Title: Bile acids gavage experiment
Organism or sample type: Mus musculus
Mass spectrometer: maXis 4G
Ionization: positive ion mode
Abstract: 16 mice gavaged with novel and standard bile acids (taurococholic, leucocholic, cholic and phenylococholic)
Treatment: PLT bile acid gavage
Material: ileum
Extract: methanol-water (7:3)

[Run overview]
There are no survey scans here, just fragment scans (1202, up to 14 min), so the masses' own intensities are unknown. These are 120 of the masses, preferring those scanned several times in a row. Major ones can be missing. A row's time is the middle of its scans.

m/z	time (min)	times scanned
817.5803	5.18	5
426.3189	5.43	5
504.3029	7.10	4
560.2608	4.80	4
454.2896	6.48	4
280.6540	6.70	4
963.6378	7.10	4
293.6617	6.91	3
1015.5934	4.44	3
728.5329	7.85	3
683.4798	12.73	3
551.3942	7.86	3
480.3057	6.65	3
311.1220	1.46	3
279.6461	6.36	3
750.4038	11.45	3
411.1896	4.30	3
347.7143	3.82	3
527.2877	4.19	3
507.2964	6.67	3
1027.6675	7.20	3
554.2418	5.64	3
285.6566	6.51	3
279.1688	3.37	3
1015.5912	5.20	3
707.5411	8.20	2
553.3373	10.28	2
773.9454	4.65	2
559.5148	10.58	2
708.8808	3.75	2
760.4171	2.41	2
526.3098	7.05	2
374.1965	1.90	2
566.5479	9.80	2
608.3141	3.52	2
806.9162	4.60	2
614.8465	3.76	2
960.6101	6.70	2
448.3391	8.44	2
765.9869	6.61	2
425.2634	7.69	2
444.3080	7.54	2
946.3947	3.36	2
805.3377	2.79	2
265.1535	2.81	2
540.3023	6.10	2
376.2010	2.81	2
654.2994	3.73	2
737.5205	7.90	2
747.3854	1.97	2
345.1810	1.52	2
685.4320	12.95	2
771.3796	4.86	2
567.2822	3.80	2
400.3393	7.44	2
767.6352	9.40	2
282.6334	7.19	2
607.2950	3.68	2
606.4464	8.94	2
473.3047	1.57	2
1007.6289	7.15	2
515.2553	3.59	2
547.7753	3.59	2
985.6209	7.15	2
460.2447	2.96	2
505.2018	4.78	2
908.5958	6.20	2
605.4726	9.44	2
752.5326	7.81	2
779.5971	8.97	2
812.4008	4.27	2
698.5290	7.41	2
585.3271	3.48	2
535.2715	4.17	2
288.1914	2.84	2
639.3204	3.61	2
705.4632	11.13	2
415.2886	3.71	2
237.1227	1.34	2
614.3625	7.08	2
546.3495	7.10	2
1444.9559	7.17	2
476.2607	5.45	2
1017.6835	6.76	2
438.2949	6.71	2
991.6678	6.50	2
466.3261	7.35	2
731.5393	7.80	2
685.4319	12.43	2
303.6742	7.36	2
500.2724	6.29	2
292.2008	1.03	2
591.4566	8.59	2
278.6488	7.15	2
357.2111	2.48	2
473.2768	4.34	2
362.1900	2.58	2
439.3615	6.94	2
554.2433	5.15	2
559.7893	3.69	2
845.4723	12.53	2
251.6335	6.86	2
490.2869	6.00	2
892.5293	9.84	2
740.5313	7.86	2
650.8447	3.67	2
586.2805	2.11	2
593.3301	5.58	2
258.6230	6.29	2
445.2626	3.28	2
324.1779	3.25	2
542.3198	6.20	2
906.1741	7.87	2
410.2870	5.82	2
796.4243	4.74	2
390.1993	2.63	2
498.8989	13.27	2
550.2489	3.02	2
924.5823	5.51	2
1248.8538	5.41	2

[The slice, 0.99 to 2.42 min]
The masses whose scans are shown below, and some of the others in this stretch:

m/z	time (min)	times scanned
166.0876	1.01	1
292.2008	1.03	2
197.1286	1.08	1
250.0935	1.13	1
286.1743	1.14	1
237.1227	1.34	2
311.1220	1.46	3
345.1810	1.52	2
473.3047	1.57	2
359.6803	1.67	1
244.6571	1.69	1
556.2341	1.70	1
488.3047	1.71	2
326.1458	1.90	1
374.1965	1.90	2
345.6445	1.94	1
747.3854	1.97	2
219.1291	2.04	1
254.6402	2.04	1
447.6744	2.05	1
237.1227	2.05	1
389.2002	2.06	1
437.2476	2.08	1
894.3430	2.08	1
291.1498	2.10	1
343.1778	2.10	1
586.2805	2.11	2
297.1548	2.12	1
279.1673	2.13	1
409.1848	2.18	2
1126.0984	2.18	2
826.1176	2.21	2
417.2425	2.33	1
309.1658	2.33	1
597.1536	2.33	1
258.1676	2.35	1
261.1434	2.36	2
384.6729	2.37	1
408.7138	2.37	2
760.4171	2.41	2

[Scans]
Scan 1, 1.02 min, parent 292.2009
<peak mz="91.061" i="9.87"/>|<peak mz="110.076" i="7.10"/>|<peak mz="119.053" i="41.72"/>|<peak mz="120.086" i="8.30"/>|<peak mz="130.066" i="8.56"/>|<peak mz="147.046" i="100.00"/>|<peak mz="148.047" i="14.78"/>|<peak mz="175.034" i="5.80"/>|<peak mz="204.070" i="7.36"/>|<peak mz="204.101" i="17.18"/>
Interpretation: Ion formula C16H26N3O2+; adduct and structure open. This scan alone may not settle the call. Much of the strong signal is not assigned to this ion.

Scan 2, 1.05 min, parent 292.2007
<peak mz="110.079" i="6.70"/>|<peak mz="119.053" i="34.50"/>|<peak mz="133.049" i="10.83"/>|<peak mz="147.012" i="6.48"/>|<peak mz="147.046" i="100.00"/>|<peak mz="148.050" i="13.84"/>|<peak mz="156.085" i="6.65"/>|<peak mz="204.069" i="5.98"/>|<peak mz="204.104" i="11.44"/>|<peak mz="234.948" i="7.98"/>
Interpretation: Ion formula C16H26N3O2+; adduct and structure open. This scan alone may not settle the call. Much of the strong signal is not assigned to this ion.

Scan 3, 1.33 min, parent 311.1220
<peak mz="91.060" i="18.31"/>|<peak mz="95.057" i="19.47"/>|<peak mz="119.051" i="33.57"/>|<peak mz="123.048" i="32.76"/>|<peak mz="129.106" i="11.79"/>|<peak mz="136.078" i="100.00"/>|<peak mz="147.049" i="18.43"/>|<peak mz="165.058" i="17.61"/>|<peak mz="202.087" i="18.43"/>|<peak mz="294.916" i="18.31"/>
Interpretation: Ion formula C14H19N2O6+; adduct and structure open. Much of the strong signal is not assigned to this ion.

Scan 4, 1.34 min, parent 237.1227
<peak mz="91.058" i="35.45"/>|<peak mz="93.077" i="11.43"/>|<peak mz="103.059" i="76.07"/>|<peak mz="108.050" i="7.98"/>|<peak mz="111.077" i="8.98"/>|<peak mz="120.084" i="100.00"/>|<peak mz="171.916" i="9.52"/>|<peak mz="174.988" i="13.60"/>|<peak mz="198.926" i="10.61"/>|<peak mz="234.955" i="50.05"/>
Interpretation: Ion C12H17N2O3+, likely [M+H]+ of C12H16N2O3; structure open. Much of the strong signal is not assigned to this ion.

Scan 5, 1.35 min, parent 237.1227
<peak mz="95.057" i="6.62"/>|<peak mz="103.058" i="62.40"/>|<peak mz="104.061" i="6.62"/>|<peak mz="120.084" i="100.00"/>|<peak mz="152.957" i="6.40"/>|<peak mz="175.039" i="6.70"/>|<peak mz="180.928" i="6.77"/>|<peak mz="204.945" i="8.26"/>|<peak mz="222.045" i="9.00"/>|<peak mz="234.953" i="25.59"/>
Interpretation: Ion C12H17N2O3+, likely [M+H]+ of C12H16N2O3; structure open. Much of the strong signal is not assigned to this ion.

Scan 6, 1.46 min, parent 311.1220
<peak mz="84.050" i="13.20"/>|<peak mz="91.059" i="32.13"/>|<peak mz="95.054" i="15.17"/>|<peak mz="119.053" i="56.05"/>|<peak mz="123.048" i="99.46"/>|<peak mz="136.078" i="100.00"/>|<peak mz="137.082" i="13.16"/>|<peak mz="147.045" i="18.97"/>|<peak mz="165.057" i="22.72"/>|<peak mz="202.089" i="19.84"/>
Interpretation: Ion formula C14H19N2O6+; adduct and structure open. This scan alone may not settle the call. Much of the strong signal is not assigned to this ion.

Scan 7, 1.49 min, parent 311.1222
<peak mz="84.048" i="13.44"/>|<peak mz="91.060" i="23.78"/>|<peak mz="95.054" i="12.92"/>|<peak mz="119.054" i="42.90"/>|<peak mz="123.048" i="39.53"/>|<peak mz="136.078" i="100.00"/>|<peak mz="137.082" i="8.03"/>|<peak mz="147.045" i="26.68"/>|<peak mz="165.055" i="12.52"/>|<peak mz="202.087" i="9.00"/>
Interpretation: Ion formula C14H19N2O6+; adduct and structure open. This scan alone may not settle the call. Much of the strong signal is not assigned to this ion.

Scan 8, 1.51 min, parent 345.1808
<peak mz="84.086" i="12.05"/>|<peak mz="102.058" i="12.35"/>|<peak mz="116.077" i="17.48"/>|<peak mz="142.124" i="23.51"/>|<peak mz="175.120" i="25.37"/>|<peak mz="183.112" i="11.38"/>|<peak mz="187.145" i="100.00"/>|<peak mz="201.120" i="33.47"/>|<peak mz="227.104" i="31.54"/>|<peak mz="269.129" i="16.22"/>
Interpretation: Low-mass fragments fit 142.124 C8H16NO+.

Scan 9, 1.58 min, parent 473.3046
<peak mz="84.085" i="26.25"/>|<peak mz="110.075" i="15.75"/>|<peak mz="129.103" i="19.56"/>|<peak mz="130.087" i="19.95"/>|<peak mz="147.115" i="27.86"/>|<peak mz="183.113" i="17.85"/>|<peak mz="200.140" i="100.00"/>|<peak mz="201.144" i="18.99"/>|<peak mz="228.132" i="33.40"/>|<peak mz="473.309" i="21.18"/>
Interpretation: Ion formula probably C21H41N6O6+. (p = 0.56).
Assigned peaks:
- m/z 129.103 C6H13N2O+
- m/z 130.087 C6H12NO2+
- m/z 183.113 C9H15N2O2+
- m/z 200.140 C9H18N3O2+
- m/z 228.132 C5H18N5O5+
- m/z 473.309 C21H41N6O6+ precursor

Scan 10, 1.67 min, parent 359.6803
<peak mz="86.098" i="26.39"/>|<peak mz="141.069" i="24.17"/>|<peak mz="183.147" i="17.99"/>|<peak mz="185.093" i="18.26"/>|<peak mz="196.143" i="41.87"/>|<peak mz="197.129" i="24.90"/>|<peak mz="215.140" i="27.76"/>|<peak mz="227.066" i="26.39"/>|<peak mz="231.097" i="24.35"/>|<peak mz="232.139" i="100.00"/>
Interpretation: Low-mass fragments fit 86.098 C5H12N+. Possible markers: 86.098 (leucine or isoleucine immonium).

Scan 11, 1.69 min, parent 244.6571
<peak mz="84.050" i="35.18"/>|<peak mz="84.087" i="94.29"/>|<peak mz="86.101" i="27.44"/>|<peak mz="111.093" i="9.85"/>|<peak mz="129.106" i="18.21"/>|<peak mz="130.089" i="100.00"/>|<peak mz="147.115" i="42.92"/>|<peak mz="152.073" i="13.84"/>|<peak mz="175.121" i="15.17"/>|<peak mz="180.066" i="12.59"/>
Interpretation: No confident match or formula.

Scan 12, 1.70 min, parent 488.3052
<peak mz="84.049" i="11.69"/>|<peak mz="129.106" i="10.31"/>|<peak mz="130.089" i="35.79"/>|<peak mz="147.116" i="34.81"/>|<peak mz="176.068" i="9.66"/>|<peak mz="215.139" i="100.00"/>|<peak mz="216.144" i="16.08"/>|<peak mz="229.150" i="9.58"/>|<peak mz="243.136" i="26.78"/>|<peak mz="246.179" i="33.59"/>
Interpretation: Ion formula probably C22H42N5O7+.

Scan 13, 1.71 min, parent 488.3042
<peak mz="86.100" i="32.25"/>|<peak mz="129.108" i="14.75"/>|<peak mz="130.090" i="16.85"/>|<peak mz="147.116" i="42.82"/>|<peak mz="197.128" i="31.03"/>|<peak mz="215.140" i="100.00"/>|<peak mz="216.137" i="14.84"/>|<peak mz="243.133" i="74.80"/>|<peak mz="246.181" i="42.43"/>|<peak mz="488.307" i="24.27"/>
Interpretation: Ion formula probably C22H42N5O7+. (p = 0.56).
Assigned peaks:
- m/z 197.128 C8H15N5O+•
- m/z 215.140 C10H19N2O3+
- m/z 243.133 C9H17N5O3+•
- m/z 246.181 C11H24N3O3+
- m/z 488.307 C22H42N5O7+ precursor

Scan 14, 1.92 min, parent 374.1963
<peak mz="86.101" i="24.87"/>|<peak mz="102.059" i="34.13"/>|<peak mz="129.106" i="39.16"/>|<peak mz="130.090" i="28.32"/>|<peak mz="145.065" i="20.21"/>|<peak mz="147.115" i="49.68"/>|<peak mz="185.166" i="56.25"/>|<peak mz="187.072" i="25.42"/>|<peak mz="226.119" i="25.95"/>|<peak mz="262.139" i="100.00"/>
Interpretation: No annotation.

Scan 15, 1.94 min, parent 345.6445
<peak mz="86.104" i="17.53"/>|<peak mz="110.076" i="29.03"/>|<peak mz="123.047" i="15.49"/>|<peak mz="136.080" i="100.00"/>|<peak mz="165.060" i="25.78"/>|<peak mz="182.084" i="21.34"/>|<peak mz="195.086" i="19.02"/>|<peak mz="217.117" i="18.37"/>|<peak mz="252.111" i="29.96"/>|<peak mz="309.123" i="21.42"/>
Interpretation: No confident match or formula.

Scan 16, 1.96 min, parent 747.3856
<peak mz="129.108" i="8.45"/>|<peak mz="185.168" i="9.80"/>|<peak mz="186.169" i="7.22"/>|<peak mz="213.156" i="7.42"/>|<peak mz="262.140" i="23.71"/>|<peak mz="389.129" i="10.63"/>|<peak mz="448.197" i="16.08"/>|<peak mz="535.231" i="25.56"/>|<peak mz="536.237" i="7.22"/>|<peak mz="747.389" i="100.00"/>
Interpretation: Ion C31H55N8O13+, likely [M+H]+ of C31H54N8O13; structure open. This scan alone may not settle the call. (p = 0.72).
Assigned peaks:
- m/z 262.140 C10H20N3O5+
- m/z 535.231 C15H35N8O13+
- m/z 747.389 C31H55N8O13+ precursor
Possible structures for C31H54N8O13 [M+H]+ (probability):
- CC(C)CC(NC(=O)C(N)C(C)C)C(=O)NC(CO)C(=O)NCC(=O)NC(CCC(=O)O)C(=O)NC(CC(=O)O)C(=O)NC(CCCCN)C(=O)O, p=0.28
- CCC(C)C(NC(=O)C(N)C(C)C)C(=O)NC(CO)C(=O)NCC(=O)NC(CCC(=O)O)C(=O)NC(CC(=O)O)C(=O)NC(CCCCN)C(=O)O (in silico), p=0.06
- CC(C)CC(NC(=O)C(N)C(C)C)C(=O)NC(CO)C(=O)NC(C)C(=O)NC(CC(=O)O)C(=O)NC(CC(=O)O)C(=O)NC(CCCCN)C(=O)O, p=0.03
- other, p=0.63

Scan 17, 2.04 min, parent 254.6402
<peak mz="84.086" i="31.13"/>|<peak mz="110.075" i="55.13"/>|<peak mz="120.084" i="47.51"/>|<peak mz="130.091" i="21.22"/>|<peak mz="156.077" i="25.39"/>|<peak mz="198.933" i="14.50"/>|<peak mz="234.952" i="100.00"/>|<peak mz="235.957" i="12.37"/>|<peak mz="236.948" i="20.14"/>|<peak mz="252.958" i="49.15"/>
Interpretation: No annotation.

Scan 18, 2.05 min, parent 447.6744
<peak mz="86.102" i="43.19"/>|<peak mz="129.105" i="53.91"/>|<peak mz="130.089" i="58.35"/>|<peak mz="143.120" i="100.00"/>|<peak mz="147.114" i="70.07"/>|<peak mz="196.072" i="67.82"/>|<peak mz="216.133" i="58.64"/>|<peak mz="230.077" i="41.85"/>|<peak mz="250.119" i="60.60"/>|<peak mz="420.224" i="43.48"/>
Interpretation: Low-mass fragments fit 147.114 C6H15N2O2+.

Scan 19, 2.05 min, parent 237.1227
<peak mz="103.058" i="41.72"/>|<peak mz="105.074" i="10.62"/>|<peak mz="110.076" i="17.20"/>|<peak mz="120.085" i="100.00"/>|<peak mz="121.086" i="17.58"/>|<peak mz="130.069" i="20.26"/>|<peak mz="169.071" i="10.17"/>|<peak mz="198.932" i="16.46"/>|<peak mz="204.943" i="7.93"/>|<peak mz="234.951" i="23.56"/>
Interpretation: Ion C12H17N2O3+, likely [M+H]+ of C12H16N2O3; structure open. Much of the strong signal is not assigned to this ion.

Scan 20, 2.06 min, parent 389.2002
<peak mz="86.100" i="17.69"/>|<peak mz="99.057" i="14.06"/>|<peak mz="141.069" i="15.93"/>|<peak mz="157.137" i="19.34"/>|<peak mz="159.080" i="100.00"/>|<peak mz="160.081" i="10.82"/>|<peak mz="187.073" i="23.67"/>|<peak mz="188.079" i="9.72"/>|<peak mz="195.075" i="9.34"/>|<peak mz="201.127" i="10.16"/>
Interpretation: Ion C16H29N4O7+, likely [M+H]+ of C16H28N4O7; structure open. This scan alone may not settle the call. (p = 0.91).
Assigned peaks:
- m/z 159.080 C9H9N3+•
- m/z 187.073 C7H11N2O4+
- m/z 201.127 C12H15N3+•

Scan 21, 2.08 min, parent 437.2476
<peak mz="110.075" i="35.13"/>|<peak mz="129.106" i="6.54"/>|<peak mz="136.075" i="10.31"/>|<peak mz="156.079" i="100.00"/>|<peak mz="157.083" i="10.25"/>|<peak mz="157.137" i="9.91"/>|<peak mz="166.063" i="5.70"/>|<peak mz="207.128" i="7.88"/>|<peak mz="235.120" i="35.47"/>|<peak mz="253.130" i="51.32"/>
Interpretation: Ion C20H33N6O5+, likely [M+H]+ of C20H32N6O5; structure open. (p = 0.94).
Assigned peaks:
- m/z 136.075 C8H10NO+
- m/z 235.120 C11H15N4O2+
- m/z 253.130 C11H17N4O3+
Possible structures for C20H32N6O5 [M+H]+ (probability):
- CCC(C)C(NC(=O)C(C)N)C(=O)N1CCCC1C(=O)NC(Cc1cnc[nH]1)C(=O)O (in silico), p=0.11
- CC(C)CC(NC(=O)C(C)N)C(=O)N1CCCC1C(=O)NC(Cc1cnc[nH]1)C(=O)O (in silico), p=0.07
- other, p=0.82

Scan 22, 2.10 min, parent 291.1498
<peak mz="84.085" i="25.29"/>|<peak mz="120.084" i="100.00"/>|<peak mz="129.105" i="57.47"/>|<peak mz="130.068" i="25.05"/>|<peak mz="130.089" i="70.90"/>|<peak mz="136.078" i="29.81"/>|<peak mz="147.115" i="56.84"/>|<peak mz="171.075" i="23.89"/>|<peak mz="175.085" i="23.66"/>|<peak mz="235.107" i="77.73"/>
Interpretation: Not annotated.

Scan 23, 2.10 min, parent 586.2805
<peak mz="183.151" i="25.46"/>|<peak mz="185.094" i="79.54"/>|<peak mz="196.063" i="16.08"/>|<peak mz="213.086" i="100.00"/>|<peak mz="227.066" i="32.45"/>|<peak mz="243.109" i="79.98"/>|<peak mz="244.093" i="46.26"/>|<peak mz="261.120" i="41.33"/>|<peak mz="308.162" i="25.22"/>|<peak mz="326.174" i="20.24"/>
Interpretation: Ion C24H40N7O10+, likely [M+H]+ of C24H39N7O10; structure open. (p = 0.96).
Assigned peaks:
- m/z 183.151 C10H19N2O+
- m/z 185.094 C8H13N2O3+
- m/z 196.063 C10H6N5+
- m/z 227.066 C9H11N2O5+
- m/z 261.120 C9H17N4O5+
Possible structures for C24H39N7O10 [M+H]+ (probability):
- CC(C)CC(NC(=O)C1CCCN1C(=O)C(N)CC(=O)O)C(=O)NC(CCC(N)=O)C(=O)NC(CC(N)=O)C(=O)O (in silico), p=0.12
- other, p=0.88

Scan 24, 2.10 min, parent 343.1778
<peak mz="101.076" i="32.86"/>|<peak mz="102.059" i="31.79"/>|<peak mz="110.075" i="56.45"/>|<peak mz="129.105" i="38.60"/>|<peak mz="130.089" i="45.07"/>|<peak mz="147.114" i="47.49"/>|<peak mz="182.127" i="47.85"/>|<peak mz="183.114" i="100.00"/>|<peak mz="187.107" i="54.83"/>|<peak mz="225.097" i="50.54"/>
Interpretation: Unassigned.

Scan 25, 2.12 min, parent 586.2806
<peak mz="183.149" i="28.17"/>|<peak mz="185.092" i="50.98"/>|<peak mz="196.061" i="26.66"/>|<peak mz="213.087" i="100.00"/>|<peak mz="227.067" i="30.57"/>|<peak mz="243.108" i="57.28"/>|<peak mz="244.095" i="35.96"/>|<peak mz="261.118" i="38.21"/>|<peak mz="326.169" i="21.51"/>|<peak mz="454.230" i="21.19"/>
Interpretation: Ion C24H40N7O10+, likely [M+H]+ of C24H39N7O10; structure open. (p = 0.97). Class: Polypeptides.
Assigned peaks:
- m/z 183.149 C10H19N2O+
- m/z 185.092 C8H13N2O3+
- m/z 196.061 C9H10NO4+
- m/z 227.067 C9H11N2O5+
- m/z 243.108 C8H19O8+
- m/z 326.169 C10H24N5O7+
Possible structures for C24H39N7O10 [M+H]+ (probability):
- CC(C)CC(NC(=O)C1CCCN1C(=O)C(N)CC(=O)O)C(=O)NC(CCC(N)=O)C(=O)NC(CC(N)=O)C(=O)O (in silico), p=0.12
- other, p=0.88

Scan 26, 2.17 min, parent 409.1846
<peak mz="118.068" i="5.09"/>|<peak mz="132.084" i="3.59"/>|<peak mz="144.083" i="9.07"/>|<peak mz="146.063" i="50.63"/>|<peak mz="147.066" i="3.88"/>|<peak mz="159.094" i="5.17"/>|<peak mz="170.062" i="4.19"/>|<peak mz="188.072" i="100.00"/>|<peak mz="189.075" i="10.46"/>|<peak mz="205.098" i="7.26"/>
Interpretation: Ion C22H25N4O4+, likely [M+H]+ of C22H24N4O4; structure open. This scan alone may not settle the call. (p = 0.88).
Assigned peaks:
- m/z 188.072 C11H10NO2+
- m/z 205.098 C11H13N2O2+

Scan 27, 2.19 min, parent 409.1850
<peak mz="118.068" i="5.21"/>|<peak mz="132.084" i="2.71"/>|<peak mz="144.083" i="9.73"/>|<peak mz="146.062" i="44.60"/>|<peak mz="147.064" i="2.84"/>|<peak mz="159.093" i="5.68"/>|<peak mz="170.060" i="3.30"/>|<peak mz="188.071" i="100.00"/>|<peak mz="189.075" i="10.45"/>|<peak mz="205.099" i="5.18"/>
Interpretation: Ion formula C22H25N4O4+; adduct and structure open. (p = 0.99). Class: Indoles and derivatives.
Assigned peaks:
- m/z 159.093 C10H11N2+
- m/z 188.071 C11H10NO2+
- m/z 205.099 C11H13N2O2+

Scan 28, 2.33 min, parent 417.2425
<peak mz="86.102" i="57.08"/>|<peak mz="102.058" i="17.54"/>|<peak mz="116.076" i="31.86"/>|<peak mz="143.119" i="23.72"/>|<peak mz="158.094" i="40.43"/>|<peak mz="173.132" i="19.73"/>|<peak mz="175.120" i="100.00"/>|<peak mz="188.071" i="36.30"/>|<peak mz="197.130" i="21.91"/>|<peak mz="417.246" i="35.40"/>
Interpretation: Ion formula probably C17H33N6O6+. (p = 0.56).
Assigned peaks:
- m/z 143.119 C7H15N2O+
- m/z 175.120 C6H15N4O2+
- m/z 188.071 C11H10NO2+
- m/z 197.130 C10H17N2O2+
- m/z 417.246 C17H33N6O6+ precursor
Possible structures for C17H32N6O6 [M+H]+ (probability):
- CC(C)CC(NC(=O)CCC(N)C(=O)O)C(=O)NC(CCCN=C(N)N)C(=O)O, p=0.34
- glutamylleucylarginine, CC(C)CC(NC(=O)C(N)CCC(=O)O)C(=O)NC(CCCN=C(N)N)C(=O)O, p=0.04
- glutamylisoleucylarginine, CCC(C)C(NC(=O)C(N)CCC(=O)O)C(=O)NC(CCCN=C(N)N)C(=O)O, p=0.03
- other, p=0.59

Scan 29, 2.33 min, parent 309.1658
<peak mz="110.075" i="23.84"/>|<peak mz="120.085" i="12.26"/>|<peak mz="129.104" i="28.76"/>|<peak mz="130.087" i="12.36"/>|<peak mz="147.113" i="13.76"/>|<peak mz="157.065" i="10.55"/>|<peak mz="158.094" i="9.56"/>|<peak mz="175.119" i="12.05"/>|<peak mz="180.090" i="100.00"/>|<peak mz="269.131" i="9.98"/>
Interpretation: Neutral losses: C6H12O6 to 129.104. Low-mass fragments fit 147.113 C6H15N2O2+, 130.087 C6H12NO2+.

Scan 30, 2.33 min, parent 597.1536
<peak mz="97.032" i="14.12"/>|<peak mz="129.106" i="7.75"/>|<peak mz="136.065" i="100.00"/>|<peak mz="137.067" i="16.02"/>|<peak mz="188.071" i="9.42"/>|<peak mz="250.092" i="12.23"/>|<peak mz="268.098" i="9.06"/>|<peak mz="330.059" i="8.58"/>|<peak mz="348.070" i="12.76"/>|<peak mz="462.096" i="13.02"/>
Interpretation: [M+H]+ of C20H25N10O10P; a weak lead is Nc1ncnc2c1ncn2C1OC(COP(=O)(O)OC2C(CO)OC(n3cnc4c(N)ncnc43)C2O)C(O)C1O or something close to it. (p = 0.50).
Assigned peaks:
- m/z 462.096 C17H17N7O7P+
Possible structures for C20H25N10O10P [M+H]+ (probability):
- Nc1ncnc2c1ncn2C1OC(COP(=O)(O)OC2C(CO)OC(n3cnc4c(N)ncnc43)C2O)C(O)C1O, p=0.23
- Nc1ncnc2c1ncn2C1OC(COP(=O)(O)OC2C(O)C(CO)OC2n2cnc3c(N)ncnc32)C(O)C1O, p=0.20
- Nc1ncnc2c1ncn2C1OC(COP(=O)(O)OCC2OC(n3cnc4c(N)ncnc43)C(O)C2O)C(O)C1O, p=0.07
- Nc1ncnc2c1ncn2C1OC(CO)C(OP(=O)(O)OC2C(CO)OC(n3cnc4c(N)ncnc43)C2O)C1O, p=0.06
- other, p=0.44

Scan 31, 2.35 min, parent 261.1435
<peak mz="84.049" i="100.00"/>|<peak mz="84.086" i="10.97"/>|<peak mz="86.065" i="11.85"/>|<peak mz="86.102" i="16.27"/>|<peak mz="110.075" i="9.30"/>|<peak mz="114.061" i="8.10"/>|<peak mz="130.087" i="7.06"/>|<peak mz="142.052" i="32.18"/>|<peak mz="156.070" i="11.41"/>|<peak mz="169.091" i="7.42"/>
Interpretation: Ion formula probably C11H21N2O5+. Much of the strong signal is not assigned to this ion.

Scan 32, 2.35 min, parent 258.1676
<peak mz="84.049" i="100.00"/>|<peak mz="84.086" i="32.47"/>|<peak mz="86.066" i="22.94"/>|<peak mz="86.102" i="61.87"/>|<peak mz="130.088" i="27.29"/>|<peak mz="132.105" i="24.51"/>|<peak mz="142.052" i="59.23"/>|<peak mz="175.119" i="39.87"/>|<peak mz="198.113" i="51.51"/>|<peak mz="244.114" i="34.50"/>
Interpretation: Ion formula probably C13H24NO4+. This spectrum alone may not be enough to confirm it. Much of the strong signal is not assigned to this ion.

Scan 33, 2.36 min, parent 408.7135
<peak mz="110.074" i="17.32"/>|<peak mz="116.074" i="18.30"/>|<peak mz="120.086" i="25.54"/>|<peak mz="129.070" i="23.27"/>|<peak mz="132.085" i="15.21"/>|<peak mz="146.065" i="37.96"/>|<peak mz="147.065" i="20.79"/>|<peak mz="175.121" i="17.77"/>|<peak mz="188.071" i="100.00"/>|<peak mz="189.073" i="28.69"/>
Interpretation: Low-mass fragments fit 129.070 C10H9+.

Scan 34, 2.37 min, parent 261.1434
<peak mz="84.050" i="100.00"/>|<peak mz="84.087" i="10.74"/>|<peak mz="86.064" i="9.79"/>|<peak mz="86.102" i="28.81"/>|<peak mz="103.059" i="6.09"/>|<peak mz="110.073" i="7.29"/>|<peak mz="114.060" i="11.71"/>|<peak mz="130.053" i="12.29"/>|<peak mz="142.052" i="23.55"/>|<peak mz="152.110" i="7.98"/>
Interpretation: Ion formula probably C11H21N2O5+. Much of the strong signal is not assigned to this ion.

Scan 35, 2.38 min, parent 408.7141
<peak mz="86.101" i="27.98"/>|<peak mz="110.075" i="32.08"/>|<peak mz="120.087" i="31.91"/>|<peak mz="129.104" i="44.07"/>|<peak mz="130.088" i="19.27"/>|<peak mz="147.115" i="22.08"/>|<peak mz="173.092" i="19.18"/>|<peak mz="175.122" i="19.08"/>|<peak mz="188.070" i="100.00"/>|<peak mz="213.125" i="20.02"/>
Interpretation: Low-mass fragments fit 130.088 C6H12NO2+.

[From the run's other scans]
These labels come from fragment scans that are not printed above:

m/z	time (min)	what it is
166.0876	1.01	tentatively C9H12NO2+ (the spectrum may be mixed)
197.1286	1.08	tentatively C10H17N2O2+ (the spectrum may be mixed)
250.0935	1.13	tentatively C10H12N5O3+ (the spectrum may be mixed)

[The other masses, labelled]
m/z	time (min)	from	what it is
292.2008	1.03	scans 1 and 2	probably C16H26N3O2+ (the spectrum may be mixed)
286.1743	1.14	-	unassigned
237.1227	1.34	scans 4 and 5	probably C12H16N2O3 [M+H]+ (the spectrum may be mixed)
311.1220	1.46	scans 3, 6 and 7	probably C14H19N2O6+ (the spectrum may be mixed)
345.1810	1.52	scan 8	unassigned
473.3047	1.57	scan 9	tentatively C21H41N6O6+
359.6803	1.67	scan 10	unassigned
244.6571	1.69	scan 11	unassigned
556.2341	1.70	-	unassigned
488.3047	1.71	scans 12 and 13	tentatively C22H42N5O7+
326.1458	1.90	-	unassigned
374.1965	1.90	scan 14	unassigned
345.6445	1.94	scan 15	unassigned
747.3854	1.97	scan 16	probably C31H54N8O13 [M+H]+
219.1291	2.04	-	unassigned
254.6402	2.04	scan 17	unassigned
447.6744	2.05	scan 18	unassigned
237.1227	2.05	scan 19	probably C12H16N2O3 [M+H]+ (the spectrum may be mixed)
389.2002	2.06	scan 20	probably C16H28N4O7 [M+H]+
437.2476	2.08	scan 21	probably C20H32N6O5 [M+H]+
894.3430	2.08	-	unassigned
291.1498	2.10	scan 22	unassigned
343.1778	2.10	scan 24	unassigned
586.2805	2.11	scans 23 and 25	probably C24H39N7O10 [M+H]+
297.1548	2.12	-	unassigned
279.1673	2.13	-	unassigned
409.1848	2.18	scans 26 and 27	probably C22H24N4O4 [M+H]+
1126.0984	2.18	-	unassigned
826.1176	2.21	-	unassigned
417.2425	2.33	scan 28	tentatively C17H33N6O6+
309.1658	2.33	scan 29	unassigned
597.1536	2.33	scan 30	tentatively Nc1ncnc2c1ncn2C1OC(COP(=O)(O)OC2C(CO)OC(n3cnc4c(N)ncnc43)C2O)C(O)C1O or an isomer, C20H25N10O10P [M+H]+
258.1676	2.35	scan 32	tentatively C13H24NO4+ (the spectrum may be mixed)
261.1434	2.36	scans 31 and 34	tentatively C11H21N2O5+ (the spectrum may be mixed)
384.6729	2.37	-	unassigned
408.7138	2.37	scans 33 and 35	unassigned
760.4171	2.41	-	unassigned